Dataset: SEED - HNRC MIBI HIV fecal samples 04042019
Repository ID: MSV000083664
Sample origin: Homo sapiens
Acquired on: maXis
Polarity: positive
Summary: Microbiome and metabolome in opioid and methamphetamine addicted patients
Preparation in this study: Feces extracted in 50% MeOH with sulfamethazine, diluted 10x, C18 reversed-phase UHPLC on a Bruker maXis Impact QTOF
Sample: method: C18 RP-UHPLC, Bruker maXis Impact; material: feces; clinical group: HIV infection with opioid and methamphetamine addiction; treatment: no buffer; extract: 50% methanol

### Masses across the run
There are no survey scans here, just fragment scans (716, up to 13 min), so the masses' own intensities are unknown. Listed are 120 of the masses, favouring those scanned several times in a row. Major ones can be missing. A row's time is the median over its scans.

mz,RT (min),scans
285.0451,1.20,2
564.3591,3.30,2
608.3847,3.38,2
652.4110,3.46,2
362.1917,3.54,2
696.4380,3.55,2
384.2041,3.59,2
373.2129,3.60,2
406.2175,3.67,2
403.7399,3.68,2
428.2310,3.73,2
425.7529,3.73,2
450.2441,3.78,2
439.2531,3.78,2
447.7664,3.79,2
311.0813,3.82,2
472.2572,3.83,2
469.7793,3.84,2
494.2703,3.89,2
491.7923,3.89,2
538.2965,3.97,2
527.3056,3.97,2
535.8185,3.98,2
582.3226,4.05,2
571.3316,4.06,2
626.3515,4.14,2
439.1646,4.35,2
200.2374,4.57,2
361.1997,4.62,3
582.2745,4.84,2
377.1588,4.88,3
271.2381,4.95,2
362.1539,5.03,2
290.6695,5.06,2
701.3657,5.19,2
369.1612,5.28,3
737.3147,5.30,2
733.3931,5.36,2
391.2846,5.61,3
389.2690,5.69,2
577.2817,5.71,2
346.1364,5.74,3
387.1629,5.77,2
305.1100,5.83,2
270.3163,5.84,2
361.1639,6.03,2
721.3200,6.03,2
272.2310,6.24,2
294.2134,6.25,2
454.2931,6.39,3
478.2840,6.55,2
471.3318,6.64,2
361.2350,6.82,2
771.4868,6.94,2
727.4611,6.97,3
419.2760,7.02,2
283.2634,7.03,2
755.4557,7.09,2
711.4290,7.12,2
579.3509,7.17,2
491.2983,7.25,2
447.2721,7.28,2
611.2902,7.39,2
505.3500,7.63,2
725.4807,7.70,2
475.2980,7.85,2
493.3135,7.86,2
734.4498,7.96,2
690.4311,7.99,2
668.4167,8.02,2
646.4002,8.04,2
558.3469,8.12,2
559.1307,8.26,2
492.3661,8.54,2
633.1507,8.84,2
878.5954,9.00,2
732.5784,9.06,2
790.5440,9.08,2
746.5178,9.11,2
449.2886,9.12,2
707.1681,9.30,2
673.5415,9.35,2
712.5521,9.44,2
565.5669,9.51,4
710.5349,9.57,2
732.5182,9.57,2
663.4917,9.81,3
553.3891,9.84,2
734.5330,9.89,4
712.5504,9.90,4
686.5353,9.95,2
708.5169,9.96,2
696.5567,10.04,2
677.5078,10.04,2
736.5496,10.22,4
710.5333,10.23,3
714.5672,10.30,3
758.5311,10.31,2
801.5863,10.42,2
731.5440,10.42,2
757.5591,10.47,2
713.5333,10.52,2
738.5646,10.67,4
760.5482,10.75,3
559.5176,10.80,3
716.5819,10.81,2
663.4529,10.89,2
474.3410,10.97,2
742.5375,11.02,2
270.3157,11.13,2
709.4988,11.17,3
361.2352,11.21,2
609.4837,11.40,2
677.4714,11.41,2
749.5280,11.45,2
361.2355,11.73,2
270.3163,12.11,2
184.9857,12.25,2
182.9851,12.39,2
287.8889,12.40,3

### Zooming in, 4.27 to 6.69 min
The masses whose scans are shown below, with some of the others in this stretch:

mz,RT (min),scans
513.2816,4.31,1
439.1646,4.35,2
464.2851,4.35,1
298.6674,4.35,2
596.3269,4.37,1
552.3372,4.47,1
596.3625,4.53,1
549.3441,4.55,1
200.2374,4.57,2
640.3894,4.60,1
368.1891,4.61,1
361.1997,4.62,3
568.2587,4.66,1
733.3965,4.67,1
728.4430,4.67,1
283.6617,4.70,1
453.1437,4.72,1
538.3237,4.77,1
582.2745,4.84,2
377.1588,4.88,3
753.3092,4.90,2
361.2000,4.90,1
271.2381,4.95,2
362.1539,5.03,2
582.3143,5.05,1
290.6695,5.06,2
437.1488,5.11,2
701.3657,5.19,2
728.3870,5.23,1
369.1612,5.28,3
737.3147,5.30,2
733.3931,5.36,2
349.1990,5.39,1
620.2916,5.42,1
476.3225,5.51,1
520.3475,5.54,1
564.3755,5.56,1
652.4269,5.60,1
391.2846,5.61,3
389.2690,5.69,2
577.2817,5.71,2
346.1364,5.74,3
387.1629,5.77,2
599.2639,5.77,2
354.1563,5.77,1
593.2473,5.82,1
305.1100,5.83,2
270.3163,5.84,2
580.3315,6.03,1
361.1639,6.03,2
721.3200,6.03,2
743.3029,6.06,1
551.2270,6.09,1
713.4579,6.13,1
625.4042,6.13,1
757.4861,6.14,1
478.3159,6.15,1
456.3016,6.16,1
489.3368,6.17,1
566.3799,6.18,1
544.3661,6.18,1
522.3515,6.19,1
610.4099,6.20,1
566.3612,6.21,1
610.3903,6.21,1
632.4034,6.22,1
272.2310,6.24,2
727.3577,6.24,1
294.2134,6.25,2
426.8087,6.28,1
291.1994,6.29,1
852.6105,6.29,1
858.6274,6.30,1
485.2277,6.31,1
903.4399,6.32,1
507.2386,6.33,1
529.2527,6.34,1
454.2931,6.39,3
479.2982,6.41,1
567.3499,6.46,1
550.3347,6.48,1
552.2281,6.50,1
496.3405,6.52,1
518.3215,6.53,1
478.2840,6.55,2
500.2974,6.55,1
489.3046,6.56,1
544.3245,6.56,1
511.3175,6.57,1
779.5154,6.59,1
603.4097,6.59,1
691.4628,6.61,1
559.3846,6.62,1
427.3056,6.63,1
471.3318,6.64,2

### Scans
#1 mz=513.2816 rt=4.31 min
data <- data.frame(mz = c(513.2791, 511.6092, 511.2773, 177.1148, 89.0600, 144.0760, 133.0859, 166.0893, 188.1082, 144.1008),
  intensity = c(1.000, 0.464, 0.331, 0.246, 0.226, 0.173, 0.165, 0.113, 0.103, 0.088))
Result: By mass alone: 133.0859 C6H13O3+, 89.0600 C4H9O2+. Formula: undetermined. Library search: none.

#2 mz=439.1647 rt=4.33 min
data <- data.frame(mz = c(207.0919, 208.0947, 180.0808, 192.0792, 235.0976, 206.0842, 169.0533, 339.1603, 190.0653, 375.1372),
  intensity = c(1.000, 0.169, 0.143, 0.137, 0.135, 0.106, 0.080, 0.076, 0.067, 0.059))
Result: [M+H]+ of C22H23ClN6O2; a weak lead is CC(O)CCc1nc(Cl)c(CO)n1Cc1ccc(-c2ccccc2-c2nn[nH]n2)cc1 or something close to it. Confidence 0.52.
Peak formulas, by exact mass:
  m/z 169.0533 C8H10ClN2+
  m/z 180.0808 C13H10N+
  m/z 190.0653 C14H8N+
  m/z 192.0792 C8H15ClNO2+
  m/z 206.0842 C14H10N2+•
  m/z 207.0919 C14H11N2+
  m/z 235.0976 C14H11N4+
  m/z 339.1603 C22H19N4+
Structure candidates for C22H23ClN6O2 [M+H]+, most likely first:
  CC(O)CCc1nc(Cl)c(CO)n1Cc1ccc(-c2ccccc2-c2nn[nH]n2)cc1 41%
  CCCC(O)c1nc(Cl)c(CO)n1Cc1ccc(-c2ccccc2-c2nn[nH]n2)cc1 6%
  other 53%

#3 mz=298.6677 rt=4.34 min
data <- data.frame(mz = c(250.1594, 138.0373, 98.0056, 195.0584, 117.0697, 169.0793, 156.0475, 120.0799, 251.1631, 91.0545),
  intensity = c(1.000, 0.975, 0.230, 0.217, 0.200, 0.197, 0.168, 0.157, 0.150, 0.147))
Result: By mass alone: 91.0545 C7H7+. Formula: undetermined. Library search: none.

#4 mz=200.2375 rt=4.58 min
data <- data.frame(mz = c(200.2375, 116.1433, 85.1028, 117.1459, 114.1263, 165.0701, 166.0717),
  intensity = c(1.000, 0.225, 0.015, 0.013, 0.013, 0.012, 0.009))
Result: Composition C13H30N+; not identified further. A better scan would help confirm this. Confidence 0.98.
Peak formulas, by exact mass:
  m/z 116.1433 C7H18N+ (loss of C6H12)
  m/z 200.2375 precursor

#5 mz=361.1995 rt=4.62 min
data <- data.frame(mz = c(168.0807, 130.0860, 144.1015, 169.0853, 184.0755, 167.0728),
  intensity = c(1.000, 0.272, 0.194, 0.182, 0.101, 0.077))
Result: Tentative composition C19H30NaO5+. This ion alone may not settle the call. Some main peaks are unassigned, so the spectrum may be mixed.

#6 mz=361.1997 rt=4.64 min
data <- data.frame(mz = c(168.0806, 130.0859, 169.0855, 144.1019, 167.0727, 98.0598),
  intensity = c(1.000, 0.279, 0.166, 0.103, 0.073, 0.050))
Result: By mass alone: 144.1019 C7H14NO2+, 130.0859 C6H12NO2+. Formula: undetermined. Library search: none.

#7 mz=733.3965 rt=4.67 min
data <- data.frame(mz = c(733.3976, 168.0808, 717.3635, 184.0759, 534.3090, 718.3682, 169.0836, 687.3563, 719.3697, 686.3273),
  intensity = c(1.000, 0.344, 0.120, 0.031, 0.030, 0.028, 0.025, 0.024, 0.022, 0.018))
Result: Tentative composition C34H62NaO15+. This ion alone may not settle the call.

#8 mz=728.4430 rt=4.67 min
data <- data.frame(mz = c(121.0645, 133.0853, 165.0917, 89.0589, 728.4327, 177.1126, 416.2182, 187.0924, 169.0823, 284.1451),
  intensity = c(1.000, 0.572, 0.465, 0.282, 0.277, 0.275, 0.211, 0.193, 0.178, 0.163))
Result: [M+NH4]+ of C34H62O15; best candidate, uncertain: OCCOCCOCCOCCOCCOCCOCCOCCOCCOCCOCCOCCOCCOCCOc1ccccc1. Confidence 0.58. Likely class: Phenol ethers. A better scan would help confirm this.
Peak formulas, by exact mass:
  m/z 89.0589 C4H9O2+
  m/z 121.0645 C8H9O+
  m/z 133.0853 C6H13O3+
  m/z 165.0917 C10H13O2+
  m/z 177.1126 C8H17O4+
Structure candidates for C34H62O15 [M+NH4]+, most likely first:
  OCCOCCOCCOCCOCCOCCOCCOCCOCCOCCOCCOCCOCCOCCOc1ccccc1 58%
  other 42%

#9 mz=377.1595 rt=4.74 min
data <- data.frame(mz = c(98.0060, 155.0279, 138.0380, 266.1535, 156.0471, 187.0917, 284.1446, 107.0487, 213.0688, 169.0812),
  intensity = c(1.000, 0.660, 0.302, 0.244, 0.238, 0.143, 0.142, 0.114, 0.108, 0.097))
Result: By mass alone: 107.0487 C7H7O+. Formula: undetermined. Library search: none.

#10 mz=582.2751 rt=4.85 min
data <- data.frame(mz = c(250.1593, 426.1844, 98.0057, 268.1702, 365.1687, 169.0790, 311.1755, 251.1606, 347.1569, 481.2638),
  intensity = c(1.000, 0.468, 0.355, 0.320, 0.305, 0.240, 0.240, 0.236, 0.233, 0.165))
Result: [M+H]+ of C30H39N5O5S; best candidate, uncertain: CNC(=O)NC(C(=O)NC(Cc1ccccc1)CC(O)C(Cc1ccccc1)NC(=O)OCc1cncs1)C(C)C. Confidence 0.63.
Peak formulas, by exact mass:
  m/z 98.0057 C4H4NS+
  m/z 169.0790 C8H13N2S+
  m/z 250.1593 C18H20N+
  m/z 268.1702 C18H22NO+
  m/z 347.1569 C22H23N2S+
  m/z 365.1687 C22H25N2OS+
  m/z 426.1844 C23H28N3O3S+
  m/z 481.2638 C27H37N4O2S+
Structure candidates for C30H39N5O5S [M+H]+, most likely first:
  CNC(=O)NC(C(=O)NC(Cc1ccccc1)CC(O)C(Cc1ccccc1)NC(=O)OCc1cncs1)C(C)C 63%
  other 37%

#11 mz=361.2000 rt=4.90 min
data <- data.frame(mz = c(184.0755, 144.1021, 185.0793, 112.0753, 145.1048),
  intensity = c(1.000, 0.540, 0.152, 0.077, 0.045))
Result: By mass alone: 144.1021 C7H14NO2+, 112.0753 C6H10NO+. Formula: undetermined. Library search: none.

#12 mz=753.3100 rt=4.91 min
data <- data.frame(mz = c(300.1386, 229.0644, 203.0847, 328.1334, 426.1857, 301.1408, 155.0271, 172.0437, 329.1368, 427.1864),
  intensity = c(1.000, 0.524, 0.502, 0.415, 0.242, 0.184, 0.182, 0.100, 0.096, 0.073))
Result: [M+H]+ of C37H48N6O7S2; best candidate, uncertain: CC(C)C(NC(=O)N(C)Cc1csc(C(C)(O)CO)n1)C(=O)NC(Cc1ccccc1)CC(O)C(Cc1ccccc1)NC(=O)OCc1cncs1. Confidence 0.63.
Peak formulas, by exact mass:
  m/z 155.0271 C6H7N2OS+
Structure candidates for C37H48N6O7S2 [M+H]+, most likely first:
  CC(C)C(NC(=O)N(C)Cc1csc(C(C)(O)CO)n1)C(=O)NC(Cc1ccccc1)CC(O)C(Cc1ccccc1)NC(=O)OCc1cncs1 63%
  CC(C)C(NC(=O)N(C)Cc1csc(C(C)(C)OO)n1)C(=O)NC(Cc1ccccc1)CC(O)C(Cc1ccccc1)NC(=O)OCc1cncs1 8%
  other 29%

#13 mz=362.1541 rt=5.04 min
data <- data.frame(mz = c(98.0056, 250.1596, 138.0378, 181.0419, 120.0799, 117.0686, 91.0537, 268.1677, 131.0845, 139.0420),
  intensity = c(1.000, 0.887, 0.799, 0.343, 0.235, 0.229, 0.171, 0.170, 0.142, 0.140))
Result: By mass alone: 91.0537 C7H7+. Formula: undetermined. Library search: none.

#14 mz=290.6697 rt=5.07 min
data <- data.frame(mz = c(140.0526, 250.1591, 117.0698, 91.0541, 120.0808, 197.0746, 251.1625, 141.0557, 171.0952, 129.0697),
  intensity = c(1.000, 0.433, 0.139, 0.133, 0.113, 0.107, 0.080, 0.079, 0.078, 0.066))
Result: Formula: undetermined. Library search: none.

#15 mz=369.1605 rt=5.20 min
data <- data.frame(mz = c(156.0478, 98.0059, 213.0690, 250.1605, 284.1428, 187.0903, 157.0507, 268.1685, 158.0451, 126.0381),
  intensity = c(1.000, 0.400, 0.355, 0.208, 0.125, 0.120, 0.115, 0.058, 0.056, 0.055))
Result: By mass alone: 158.0451 C6H8NO4+. Formula: undetermined. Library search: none.

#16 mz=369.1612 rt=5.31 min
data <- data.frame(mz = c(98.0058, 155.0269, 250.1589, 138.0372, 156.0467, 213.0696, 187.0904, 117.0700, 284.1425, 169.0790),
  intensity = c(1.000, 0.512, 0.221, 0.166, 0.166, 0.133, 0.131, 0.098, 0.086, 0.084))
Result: By mass alone: 117.0700 C9H9+. Formula: undetermined. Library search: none.

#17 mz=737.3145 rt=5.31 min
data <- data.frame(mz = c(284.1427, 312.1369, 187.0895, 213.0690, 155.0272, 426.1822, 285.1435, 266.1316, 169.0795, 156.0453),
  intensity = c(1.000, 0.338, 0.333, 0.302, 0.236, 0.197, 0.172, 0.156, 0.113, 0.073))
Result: [M+H]+ of C37H48N6O6S2; best candidate, uncertain: Hydroxy Ritonavir, CC(C)C(NC(=O)N(C)Cc1csc(C(C)(C)O)n1)C(=O)NC(Cc1ccccc1)CC(O)C(Cc1ccccc1)NC(=O)OCc1cncs1. Confidence 0.67.
Peak formulas, by exact mass:
  m/z 155.0272 C6H7N2OS+
  m/z 156.0453 C10H6NO+
  m/z 169.0795 C8H13N2S+
  m/z 187.0895 C8H15N2OS+
  m/z 266.1316 C13H20N3OS+
  m/z 312.1369 C14H22N3O3S+
Structure candidates for C37H48N6O6S2 [M+H]+, most likely first:
  Hydroxy Ritonavir, CC(C)C(NC(=O)N(C)Cc1csc(C(C)(C)O)n1)C(=O)NC(Cc1ccccc1)CC(O)C(Cc1ccccc1)NC(=O)OCc1cncs1 67%
  other 33%

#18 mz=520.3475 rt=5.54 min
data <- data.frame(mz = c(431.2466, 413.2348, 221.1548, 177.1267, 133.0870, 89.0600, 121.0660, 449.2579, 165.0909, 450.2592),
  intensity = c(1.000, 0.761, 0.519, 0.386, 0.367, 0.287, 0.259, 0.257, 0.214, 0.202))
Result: Composition C26H50NO9+; not identified further. A better scan would help confirm this. Some main peaks are unassigned, so the spectrum may be mixed.

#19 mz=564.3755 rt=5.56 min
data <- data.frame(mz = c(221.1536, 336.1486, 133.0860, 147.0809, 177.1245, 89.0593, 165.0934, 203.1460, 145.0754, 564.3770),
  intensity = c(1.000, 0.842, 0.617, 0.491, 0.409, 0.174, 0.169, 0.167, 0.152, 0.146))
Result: By mass alone: 145.0754 C9H9N2+, 133.0860 C6H13O3+, 89.0593 C4H9O2+. Formula: undetermined. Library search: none.

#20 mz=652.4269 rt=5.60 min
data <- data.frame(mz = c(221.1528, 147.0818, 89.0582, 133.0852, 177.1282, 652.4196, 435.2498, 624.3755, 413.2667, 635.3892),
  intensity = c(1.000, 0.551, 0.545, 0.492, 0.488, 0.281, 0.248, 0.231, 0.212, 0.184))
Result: Tentative composition C32H62NO12+. A better scan would help confirm this.

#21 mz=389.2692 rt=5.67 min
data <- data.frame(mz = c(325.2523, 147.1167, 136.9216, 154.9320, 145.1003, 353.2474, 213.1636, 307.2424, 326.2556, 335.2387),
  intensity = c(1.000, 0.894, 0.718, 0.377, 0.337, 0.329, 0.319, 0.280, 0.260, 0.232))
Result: [M+H]+ of C24H36O4; best candidate, uncertain: 3,12-Diketocholanic acid, CC(CCC(=O)O)C1CCC2C3CCC4CC(=O)CCC4(C)C3CC(=O)C12C. Confidence 0.67.
Peak formulas, by exact mass:
  m/z 145.1003 C11H13+
  m/z 147.1167 C11H15+
  m/z 213.1636 C16H21+
  m/z 307.2424 C23H31+
  m/z 325.2523 C23H33O+ (loss of CH2O2 + H2O)
  m/z 353.2474 C24H33O2+ (loss of 2 H2O)
Structure candidates for C24H36O4 [M+H]+, most likely first:
  3,12-Diketocholanic acid, CC(CCC(=O)O)C1CCC2C3CCC4CC(=O)CCC4(C)C3CC(=O)C12C 67%
  7,12-Dioxo-5beta-cholan-24-oic acid, CC(CCC(=O)O)C1CCC2C3C(=O)CC4CCCCC4(C)C3CC(=O)C12C 3%
  other 30%

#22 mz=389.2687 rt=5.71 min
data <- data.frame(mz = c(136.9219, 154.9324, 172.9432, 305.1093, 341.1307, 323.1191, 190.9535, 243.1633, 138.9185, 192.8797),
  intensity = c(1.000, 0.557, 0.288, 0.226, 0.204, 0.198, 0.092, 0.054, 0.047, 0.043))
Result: Composition C24H37O4+; not identified further. A better scan would help confirm this. Some main peaks are unassigned, so the spectrum may be mixed.

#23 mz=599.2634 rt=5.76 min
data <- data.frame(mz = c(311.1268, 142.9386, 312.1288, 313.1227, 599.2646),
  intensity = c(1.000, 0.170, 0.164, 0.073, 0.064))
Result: Tentative formulas, best first: C28H43N2O10S+, score 0.14. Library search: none.

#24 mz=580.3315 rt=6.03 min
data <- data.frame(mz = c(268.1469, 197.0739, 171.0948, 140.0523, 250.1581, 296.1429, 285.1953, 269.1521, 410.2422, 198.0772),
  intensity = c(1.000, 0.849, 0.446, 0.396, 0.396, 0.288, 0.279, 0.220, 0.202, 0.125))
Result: [M+H]+ of C32H45N5O3S; a weak lead is CC(C)c1nc(CN(C)C(=O)NC(C(=O)NC(Cc2ccccc2)CC(O)C(N)Cc2ccccc2)C(C)C)cs1 or something close to it. Confidence 0.52.
Peak formulas, by exact mass:
  m/z 140.0523 C7H10NS+
  m/z 171.0948 C8H15N2S+
  m/z 197.0739 C9H13N2OS+
  m/z 268.1469 C13H22N3OS+
  m/z 285.1953 C18H25N2O+
  m/z 410.2422 C24H32N3O3+
Structure candidates for C32H45N5O3S [M+H]+, most likely first:
  CC(C)c1nc(CN(C)C(=O)NC(C(=O)NC(Cc2ccccc2)CC(O)C(N)Cc2ccccc2)C(C)C)cs1 46%
  other 54%

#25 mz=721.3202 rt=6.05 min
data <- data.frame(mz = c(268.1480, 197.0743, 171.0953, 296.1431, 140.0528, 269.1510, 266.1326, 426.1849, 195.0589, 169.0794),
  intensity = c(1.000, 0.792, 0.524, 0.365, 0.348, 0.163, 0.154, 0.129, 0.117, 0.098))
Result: Putatively Ritonavir (C37H48N6O5S2, [M+H]+): CC(C)c1nc(CN(C)C(=O)NC(C(=O)NC(Cc2ccccc2)CC(O)C(Cc2ccccc2)NC(=O)OCc2cncs2)C(C)C)cs1.
Peak formulas, by exact mass:
  m/z 140.0528 C7H10NS+ from *Cc1csc(C(C)C)n1
  m/z 169.0794 C8H13N2S+ from *N(C)Cc1csc(C(C)C)n1
  m/z 171.0953 C8H15N2S+ from *N(C)Cc1csc(C(C)C)n1
  m/z 197.0743 C9H13N2OS+ from *C(=O)N(C)Cc1csc(C(C)C)n1
  m/z 268.1480 C13H22N3OS+ from *C(NC(=O)N(C)Cc1csc(C(C)C)n1)C(C)C

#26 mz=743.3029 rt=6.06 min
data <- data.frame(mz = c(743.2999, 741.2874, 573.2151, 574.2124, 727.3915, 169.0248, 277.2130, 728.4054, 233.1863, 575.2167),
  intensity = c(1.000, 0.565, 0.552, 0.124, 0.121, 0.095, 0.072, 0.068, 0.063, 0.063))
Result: Elutes with scan 25, and the two masses fit one molecule, C37H48N6O5S2, as [M+H]+ there and [M+Na]+ here. [M+Na]+ of C37H48N6O5S2, probably Ritonavir, CC(C)c1nc(CN(C)C(=O)NC(C(=O)NC(Cc2ccccc2)CC(O)C(Cc2ccccc2)NC(=O)OCc2cncs2)C(C)C)cs1. Confidence 0.73.
Peak formulas, by exact mass:
  m/z 169.0248 C6H5N2O4+
  m/z 233.1863 C11H25N2O3+
  m/z 743.2999 precursor
Structure candidates for C37H48N6O5S2 [M+Na]+, most likely first:
  Ritonavir, CC(C)c1nc(CN(C)C(=O)NC(C(=O)NC(Cc2ccccc2)CC(O)C(Cc2ccccc2)NC(=O)OCc2cncs2)C(C)C)cs1 73%
  CC(C)c1nc(CN(C)C(=O)NC(C(=O)NC(Cc2ccccc2)C(O)CC(Cc2ccccc2)NC(=O)OCc2cncs2)C(C)C)cs1 9%
  other 18%

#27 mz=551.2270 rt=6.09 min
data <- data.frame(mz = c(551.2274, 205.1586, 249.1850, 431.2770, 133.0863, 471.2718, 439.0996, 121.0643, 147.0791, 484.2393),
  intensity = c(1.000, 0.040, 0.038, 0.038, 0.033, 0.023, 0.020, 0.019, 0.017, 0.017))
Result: By mass alone: 133.0863 C6H13O3+. Formula: undetermined. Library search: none.

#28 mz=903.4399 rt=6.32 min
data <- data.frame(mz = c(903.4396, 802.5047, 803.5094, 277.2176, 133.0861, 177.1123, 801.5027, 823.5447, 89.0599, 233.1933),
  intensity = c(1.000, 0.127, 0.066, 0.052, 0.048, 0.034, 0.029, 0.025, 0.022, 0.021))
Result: By mass alone: 133.0861 C6H13O3+, 89.0599 C4H9O2+. Formula: undetermined. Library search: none.

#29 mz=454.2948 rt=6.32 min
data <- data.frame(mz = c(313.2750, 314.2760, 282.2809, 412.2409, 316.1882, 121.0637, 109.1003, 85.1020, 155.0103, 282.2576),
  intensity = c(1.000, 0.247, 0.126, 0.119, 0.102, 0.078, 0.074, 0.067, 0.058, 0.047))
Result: [M+H]+ of LPE 16:0, C21H44NO7P (rule-based lipid annotation).
Peak formulas, by exact mass:
  m/z 85.1020 C6H13+
  m/z 109.1003 C8H13+
  m/z 155.0103 C3H8O5P+
  m/z 316.1882 C12H31NO6P+

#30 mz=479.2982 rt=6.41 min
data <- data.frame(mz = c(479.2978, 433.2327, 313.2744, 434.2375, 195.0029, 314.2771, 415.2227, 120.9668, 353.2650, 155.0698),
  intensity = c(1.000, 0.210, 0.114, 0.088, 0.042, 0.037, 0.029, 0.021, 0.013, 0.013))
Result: Composition C25H44NaO7+; not identified further. This ion alone may not settle the call.

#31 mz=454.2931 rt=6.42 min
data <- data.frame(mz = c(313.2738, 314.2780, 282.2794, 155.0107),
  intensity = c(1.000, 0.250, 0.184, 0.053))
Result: Level 3: LPE 16:0 | C21H44NO7P | [M+H]+. The spectrum gives chain length, not branching or attachment site.
Peak formulas, by exact mass:
  m/z 155.0107 C3H8O5P+
  m/z 282.2794 C18H36NO+
  m/z 313.2738 C19H37O3+

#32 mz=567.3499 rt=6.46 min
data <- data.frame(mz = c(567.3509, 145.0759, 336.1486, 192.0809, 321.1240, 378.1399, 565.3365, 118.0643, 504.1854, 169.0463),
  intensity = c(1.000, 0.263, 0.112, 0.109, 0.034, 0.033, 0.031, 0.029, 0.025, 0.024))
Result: Composition C29H52NaO9+; not identified further. This ion alone may not settle the call.

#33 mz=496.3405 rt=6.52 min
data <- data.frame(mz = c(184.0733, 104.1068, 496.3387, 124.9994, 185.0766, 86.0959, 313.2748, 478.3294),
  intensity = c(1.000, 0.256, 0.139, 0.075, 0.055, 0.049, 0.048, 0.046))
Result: Fragments are those of a lysophosphatidylcholine. Mass fits LPC 16:0, C24H50NO7P, as [M+H]+.
Peak formulas, by exact mass:
  m/z 86.0959 C5H12N+
  m/z 104.1068 C5H14NO+
  m/z 124.9994 C2H6O4P+
  m/z 184.0733 C5H15NO4P+
  m/z 478.3294 C24H49NO6P+ (loss of H2O)
  m/z 496.3387 precursor

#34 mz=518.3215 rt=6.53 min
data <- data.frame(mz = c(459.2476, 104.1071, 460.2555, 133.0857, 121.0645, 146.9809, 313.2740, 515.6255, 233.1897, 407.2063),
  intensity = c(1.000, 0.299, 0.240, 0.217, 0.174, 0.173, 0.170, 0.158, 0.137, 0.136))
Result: Appears at about the same time as scan 33, and together they fit one molecule, C24H50NO7P, as [M+H]+ there and [M+Na]+ here. Likely the lipid LPC 16:0 (C24H50NO7P, [M+Na]+). Confidence 0.76.
Peak formulas, by exact mass:
  m/z 104.1071 C5H14NO+
  m/z 121.0645 C8H9O+
  m/z 146.9809 C2H5NaO4P+
  m/z 233.1897 C16H25O+
  m/z 313.2740 C19H37O3+
  m/z 459.2476 C21H41NaO7P+ (loss of C3H9N)

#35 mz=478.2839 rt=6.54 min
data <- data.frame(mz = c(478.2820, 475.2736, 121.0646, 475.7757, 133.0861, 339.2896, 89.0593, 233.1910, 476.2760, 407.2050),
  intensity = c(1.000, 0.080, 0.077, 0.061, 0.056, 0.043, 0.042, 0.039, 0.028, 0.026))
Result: By mass alone: 133.0861 C6H13O3+, 121.0646 C8H9O+, 89.0593 C4H9O2+. Formula: undetermined. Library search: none.

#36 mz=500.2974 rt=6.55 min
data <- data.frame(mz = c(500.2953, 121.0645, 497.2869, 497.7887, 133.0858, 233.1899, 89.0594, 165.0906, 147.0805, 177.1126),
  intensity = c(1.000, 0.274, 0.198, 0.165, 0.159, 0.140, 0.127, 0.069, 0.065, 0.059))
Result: By mass alone: 133.0858 C6H13O3+, 121.0645 C8H9O+, 89.0594 C4H9O2+. Formula: undetermined. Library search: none.

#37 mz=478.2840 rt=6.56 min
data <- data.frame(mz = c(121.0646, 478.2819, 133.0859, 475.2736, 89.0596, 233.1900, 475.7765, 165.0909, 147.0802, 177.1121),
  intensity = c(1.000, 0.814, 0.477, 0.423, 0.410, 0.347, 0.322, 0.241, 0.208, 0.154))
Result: By mass alone: 133.0859 C6H13O3+, 121.0646 C8H9O+, 89.0596 C4H9O2+. Formula: undetermined. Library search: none.

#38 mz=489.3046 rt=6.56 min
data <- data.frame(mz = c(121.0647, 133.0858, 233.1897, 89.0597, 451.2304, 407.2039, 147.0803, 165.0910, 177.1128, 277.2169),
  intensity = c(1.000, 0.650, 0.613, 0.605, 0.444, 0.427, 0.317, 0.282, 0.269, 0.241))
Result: By mass alone: 133.0858 C6H13O3+, 121.0647 C8H9O+, 89.0597 C4H9O2+. Formula: undetermined. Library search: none.

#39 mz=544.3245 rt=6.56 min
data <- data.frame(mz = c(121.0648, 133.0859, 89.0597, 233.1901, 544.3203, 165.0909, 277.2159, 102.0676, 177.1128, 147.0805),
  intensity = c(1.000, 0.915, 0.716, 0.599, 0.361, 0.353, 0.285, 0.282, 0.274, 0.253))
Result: By mass alone: 133.0859 C6H13O3+, 121.0648 C8H9O+, 89.0597 C4H9O2+. Formula: undetermined. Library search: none.

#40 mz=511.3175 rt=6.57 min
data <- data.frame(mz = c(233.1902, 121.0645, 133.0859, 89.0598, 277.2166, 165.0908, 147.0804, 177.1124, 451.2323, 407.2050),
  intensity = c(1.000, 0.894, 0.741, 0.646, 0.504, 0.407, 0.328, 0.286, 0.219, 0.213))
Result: By mass alone: 133.0859 C6H13O3+, 121.0645 C8H9O+, 89.0598 C4H9O2+. Formula: undetermined. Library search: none.

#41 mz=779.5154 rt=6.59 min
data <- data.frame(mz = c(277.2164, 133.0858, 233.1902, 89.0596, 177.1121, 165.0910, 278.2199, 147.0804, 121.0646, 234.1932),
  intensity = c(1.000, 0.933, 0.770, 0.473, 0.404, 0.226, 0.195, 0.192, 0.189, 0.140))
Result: Tentative composition C40H75O14+. Confidence 0.90.
Peak formulas, by exact mass:
  m/z 89.0596 C4H9O2+
  m/z 121.0646 C8H9O+
  m/z 133.0858 C6H13O3+
  m/z 147.0804 C10H11O+
  m/z 165.0910 C10H13O2+
  m/z 177.1121 C8H17O4+
  m/z 233.1902 C16H25O+
  m/z 277.2164 C18H29O2+

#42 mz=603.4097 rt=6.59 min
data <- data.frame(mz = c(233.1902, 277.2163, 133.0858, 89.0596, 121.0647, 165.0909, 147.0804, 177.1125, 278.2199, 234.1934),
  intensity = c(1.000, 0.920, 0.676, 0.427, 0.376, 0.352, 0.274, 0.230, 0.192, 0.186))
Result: [M+H]+ of C32H58O10; best candidate, uncertain: Igepal CA, CC(C)(C)CC(C)(C)c1ccc(OCCOCCOCCOCCOCCOCCOCCOCCOCCO)cc1. Confidence 0.55.
Peak formulas, by exact mass:
  m/z 89.0596 C4H9O2+
  m/z 121.0647 C8H9O+
  m/z 133.0858 C6H13O3+
  m/z 147.0804 C10H11O+
  m/z 165.0909 C10H13O2+
  m/z 177.1125 C8H17O4+
  m/z 233.1902 C16H25O+
  m/z 277.2163 C18H29O2+
Structure candidates for C32H58O10 [M+H]+, most likely first:
  Igepal CA, CC(C)(C)CC(C)(C)c1ccc(OCCOCCOCCOCCOCCOCCOCCOCCOCCO)cc1 55%
  other 45%

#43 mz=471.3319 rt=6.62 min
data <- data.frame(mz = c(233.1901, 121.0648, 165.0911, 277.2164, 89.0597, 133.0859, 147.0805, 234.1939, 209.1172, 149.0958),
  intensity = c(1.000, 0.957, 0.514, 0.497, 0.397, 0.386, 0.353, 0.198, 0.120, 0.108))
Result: [M+H]+ of C26H46O7; best candidate, uncertain: CC(C)(C)CC(C)(C)c1ccc(OCCOCCOCCOCCOCCOCCO)cc1. Confidence 0.64.
Peak formulas, by exact mass:
  m/z 121.0648 C8H9O+
  m/z 147.0805 C10H11O+
  m/z 149.0958 C10H13O+
  m/z 165.0911 C10H13O2+
  m/z 209.1172 C12H17O3+
  m/z 233.1901 C16H25O+
  m/z 277.2164 C18H29O2+
Structure candidates for C26H46O7 [M+H]+, most likely first:
  CC(C)(C)CC(C)(C)c1ccc(OCCOCCOCCOCCOCCOCCO)cc1 64%
  other 36%

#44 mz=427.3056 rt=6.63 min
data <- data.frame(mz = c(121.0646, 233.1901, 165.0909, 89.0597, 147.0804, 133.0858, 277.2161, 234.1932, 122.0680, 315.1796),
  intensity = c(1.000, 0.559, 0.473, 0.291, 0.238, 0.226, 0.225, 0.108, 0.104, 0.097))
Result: [M+H]+ of C24H42O6; best candidate, uncertain: CC(C)(C)CC(C)(C)c1ccc(OCCOCCOCCOCCOCCO)cc1. Confidence 0.65. Likely class: Benzene and substituted derivatives.
Peak formulas, by exact mass:
  m/z 121.0646 C8H9O+
  m/z 147.0804 C10H11O+
  m/z 165.0909 C10H13O2+
  m/z 233.1901 C16H25O+
  m/z 277.2161 C18H29O2+
  m/z 315.1796 C16H27O6+
Structure candidates for C24H42O6 [M+H]+, most likely first:
  CC(C)(C)CC(C)(C)c1ccc(OCCOCCOCCOCCOCCO)cc1 65%
  CCCCCC(C)(C)c1ccc(OCCOCCOCCOCCOCCO)cc1 4%
  other 31%

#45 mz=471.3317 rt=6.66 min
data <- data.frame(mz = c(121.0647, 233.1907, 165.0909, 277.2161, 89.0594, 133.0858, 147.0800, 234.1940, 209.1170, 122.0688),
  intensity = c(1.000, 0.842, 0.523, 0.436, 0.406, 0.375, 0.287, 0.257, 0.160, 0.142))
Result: [M+H]+ of C26H46O7; best candidate, uncertain: CC(C)(C)CC(C)(C)c1ccc(OCCOCCOCCOCCOCCOCCO)cc1. Confidence 0.63.
Peak formulas, by exact mass:
  m/z 121.0647 C8H9O+
  m/z 147.0800 C10H11O+
  m/z 165.0909 C10H13O2+
  m/z 209.1170 C12H17O3+
  m/z 233.1907 C16H25O+
  m/z 277.2161 C18H29O2+
Structure candidates for C26H46O7 [M+H]+, most likely first:
  CC(C)(C)CC(C)(C)c1ccc(OCCOCCOCCOCCOCCOCCO)cc1 63%
  other 37%

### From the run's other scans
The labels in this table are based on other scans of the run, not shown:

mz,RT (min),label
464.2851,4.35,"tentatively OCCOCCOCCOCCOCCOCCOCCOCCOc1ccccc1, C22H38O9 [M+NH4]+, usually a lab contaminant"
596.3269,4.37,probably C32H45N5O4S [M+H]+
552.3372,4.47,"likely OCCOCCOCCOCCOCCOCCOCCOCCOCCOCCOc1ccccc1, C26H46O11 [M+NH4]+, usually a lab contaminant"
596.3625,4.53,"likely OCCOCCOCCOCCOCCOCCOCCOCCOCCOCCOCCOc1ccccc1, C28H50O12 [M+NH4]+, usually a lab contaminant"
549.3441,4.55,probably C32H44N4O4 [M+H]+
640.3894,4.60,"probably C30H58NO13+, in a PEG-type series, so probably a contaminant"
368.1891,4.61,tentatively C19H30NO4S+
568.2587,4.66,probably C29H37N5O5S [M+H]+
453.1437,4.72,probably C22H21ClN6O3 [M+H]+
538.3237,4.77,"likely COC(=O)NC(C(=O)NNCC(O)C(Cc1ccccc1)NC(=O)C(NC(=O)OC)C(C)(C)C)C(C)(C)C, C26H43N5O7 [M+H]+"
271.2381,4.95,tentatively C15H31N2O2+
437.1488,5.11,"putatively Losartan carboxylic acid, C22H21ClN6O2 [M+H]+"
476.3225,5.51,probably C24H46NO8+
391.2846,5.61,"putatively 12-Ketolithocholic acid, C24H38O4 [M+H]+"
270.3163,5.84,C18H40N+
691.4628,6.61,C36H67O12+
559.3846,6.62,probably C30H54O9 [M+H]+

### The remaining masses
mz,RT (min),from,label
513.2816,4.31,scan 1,unknown
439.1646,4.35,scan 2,"tentatively CC(O)CCc1nc(Cl)c(CO)n1Cc1ccc(-c2ccccc2-c2nn[nH]n2)cc1 or an isomer, C22H23ClN6O2 [M+H]+"
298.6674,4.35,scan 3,unknown
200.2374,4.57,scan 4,probably C13H30N+
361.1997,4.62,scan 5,tentatively C19H30NaO5+ (the spectrum may be mixed)
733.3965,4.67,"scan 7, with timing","probably [M+Na]+ of the molecule that gives 728.4430 (C34H62O15), usually a lab contaminant"
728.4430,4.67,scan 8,"tentatively OCCOCCOCCOCCOCCOCCOCCOCCOCCOCCOCCOCCOCCOCCOc1ccccc1, C34H62O15 [M+NH4]+, usually a lab contaminant"
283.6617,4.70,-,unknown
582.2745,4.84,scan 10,"tentatively CNC(=O)NC(C(=O)NC(Cc1ccccc1)CC(O)C(Cc1ccccc1)NC(=O)OCc1cncs1)C(C)C, C30H39N5O5S [M+H]+"
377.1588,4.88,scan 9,unknown
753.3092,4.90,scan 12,"tentatively CC(C)C(NC(=O)N(C)Cc1csc(C(C)(O)CO)n1)C(=O)NC(Cc1ccccc1)CC(O)C(Cc1ccccc1)NC(=O)OCc1cncs1, C37H48N6O7S2 [M+H]+"
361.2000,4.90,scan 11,unknown
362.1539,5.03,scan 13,unknown
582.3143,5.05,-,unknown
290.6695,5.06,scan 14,unknown
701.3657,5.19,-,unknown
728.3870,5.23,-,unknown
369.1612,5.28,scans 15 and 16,unknown
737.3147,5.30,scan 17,"tentatively Hydroxy Ritonavir, C37H48N6O6S2 [M+H]+"
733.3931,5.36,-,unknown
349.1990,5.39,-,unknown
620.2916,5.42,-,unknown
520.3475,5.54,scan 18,probably C26H50NO9+ (the spectrum may be mixed)
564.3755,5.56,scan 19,unknown
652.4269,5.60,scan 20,tentatively C32H62NO12+
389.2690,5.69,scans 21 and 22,"tentatively 3,12-Diketocholanic acid, C24H36O4 [M+H]+"
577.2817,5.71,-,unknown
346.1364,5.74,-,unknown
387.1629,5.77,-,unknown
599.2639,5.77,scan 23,unknown
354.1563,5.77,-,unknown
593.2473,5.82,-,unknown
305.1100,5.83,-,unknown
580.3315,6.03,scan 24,"tentatively CC(C)c1nc(CN(C)C(=O)NC(C(=O)NC(Cc2ccccc2)CC(O)C(N)Cc2ccccc2)C(C)C)cs1 or an isomer, C32H45N5O3S [M+H]+"
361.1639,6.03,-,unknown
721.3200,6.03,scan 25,"putatively Ritonavir, C37H48N6O5S2 [M+H]+"
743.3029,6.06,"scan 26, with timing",probably [M+Na]+ of the molecule that gives 721.3200 (putatively Ritonavir)
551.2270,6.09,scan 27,unknown
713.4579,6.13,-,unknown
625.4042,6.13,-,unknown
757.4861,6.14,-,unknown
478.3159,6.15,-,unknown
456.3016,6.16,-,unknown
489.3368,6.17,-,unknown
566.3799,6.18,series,"probably an ethoxylated polymer, in a series 44.026 Da apart in neutral mass"
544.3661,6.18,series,"probably an ethoxylated polymer, in a series 44.026 Da apart in neutral mass"
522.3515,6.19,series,"probably an ethoxylated polymer, in a series 44.026 Da apart in neutral mass"
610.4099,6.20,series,"probably an ethoxylated polymer, in a series 44.026 Da apart in neutral mass"
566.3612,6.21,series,"probably an ethoxylated polymer, in a series 44.026 Da apart in neutral mass"
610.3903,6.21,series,"probably an ethoxylated polymer, in a series 44.026 Da apart in neutral mass"
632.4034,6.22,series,"probably an ethoxylated polymer, in a series 44.026 Da apart in neutral mass"
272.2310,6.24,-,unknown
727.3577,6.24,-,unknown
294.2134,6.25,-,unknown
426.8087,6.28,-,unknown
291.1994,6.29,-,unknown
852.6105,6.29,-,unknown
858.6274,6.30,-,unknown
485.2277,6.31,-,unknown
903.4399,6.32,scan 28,unknown
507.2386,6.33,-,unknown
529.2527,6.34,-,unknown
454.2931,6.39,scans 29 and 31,"LPE 16:0, C21H44NO7P [M+H]+"
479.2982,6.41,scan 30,probably C25H44NaO7+
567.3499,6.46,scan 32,probably C29H52NaO9+
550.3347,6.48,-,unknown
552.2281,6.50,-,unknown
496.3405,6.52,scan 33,"LPC 16:0, C24H50NO7P [M+H]+"
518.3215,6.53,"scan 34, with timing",probably [M+Na]+ of the molecule that gives 496.3405 (LPC 16:0)
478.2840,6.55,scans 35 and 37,unknown
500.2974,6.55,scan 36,unknown
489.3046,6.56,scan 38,unknown
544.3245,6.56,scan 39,unknown
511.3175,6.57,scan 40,unknown
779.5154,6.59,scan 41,tentatively C40H75O14+
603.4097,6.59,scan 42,"tentatively Igepal CA, C32H58O10 [M+H]+, usually a lab contaminant"
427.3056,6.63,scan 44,"tentatively CC(C)(C)CC(C)(C)c1ccc(OCCOCCOCCOCCOCCO)cc1, C24H42O6 [M+H]+, usually a lab contaminant"
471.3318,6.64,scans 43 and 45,"tentatively CC(C)(C)CC(C)(C)c1ccc(OCCOCCOCCOCCOCCOCCO)cc1, C26H46O7 [M+H]+, usually a lab contaminant"

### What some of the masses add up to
- At 4.67 min, 2 masses probably come from one molecule, tentatively OCCOCCOCCOCCOCCOCCOCCOCCOCCOCCOCCOCCOCCOCCOc1ccccc1 (C34H62O15), usually a lab contaminant: 728.4430 [M+NH4]+ and 733.3965 [M+Na]+.
- At 6.03 min, 2 masses probably come from one molecule, putatively Ritonavir (C37H48N6O5S2): 721.3200 [M+H]+ and 743.3029 [M+Na]+.
- At 6.52 min, 2 masses probably come from one molecule, LPC 16:0 (C24H50NO7P): 496.3405 [M+H]+ and 518.3215 [M+Na]+.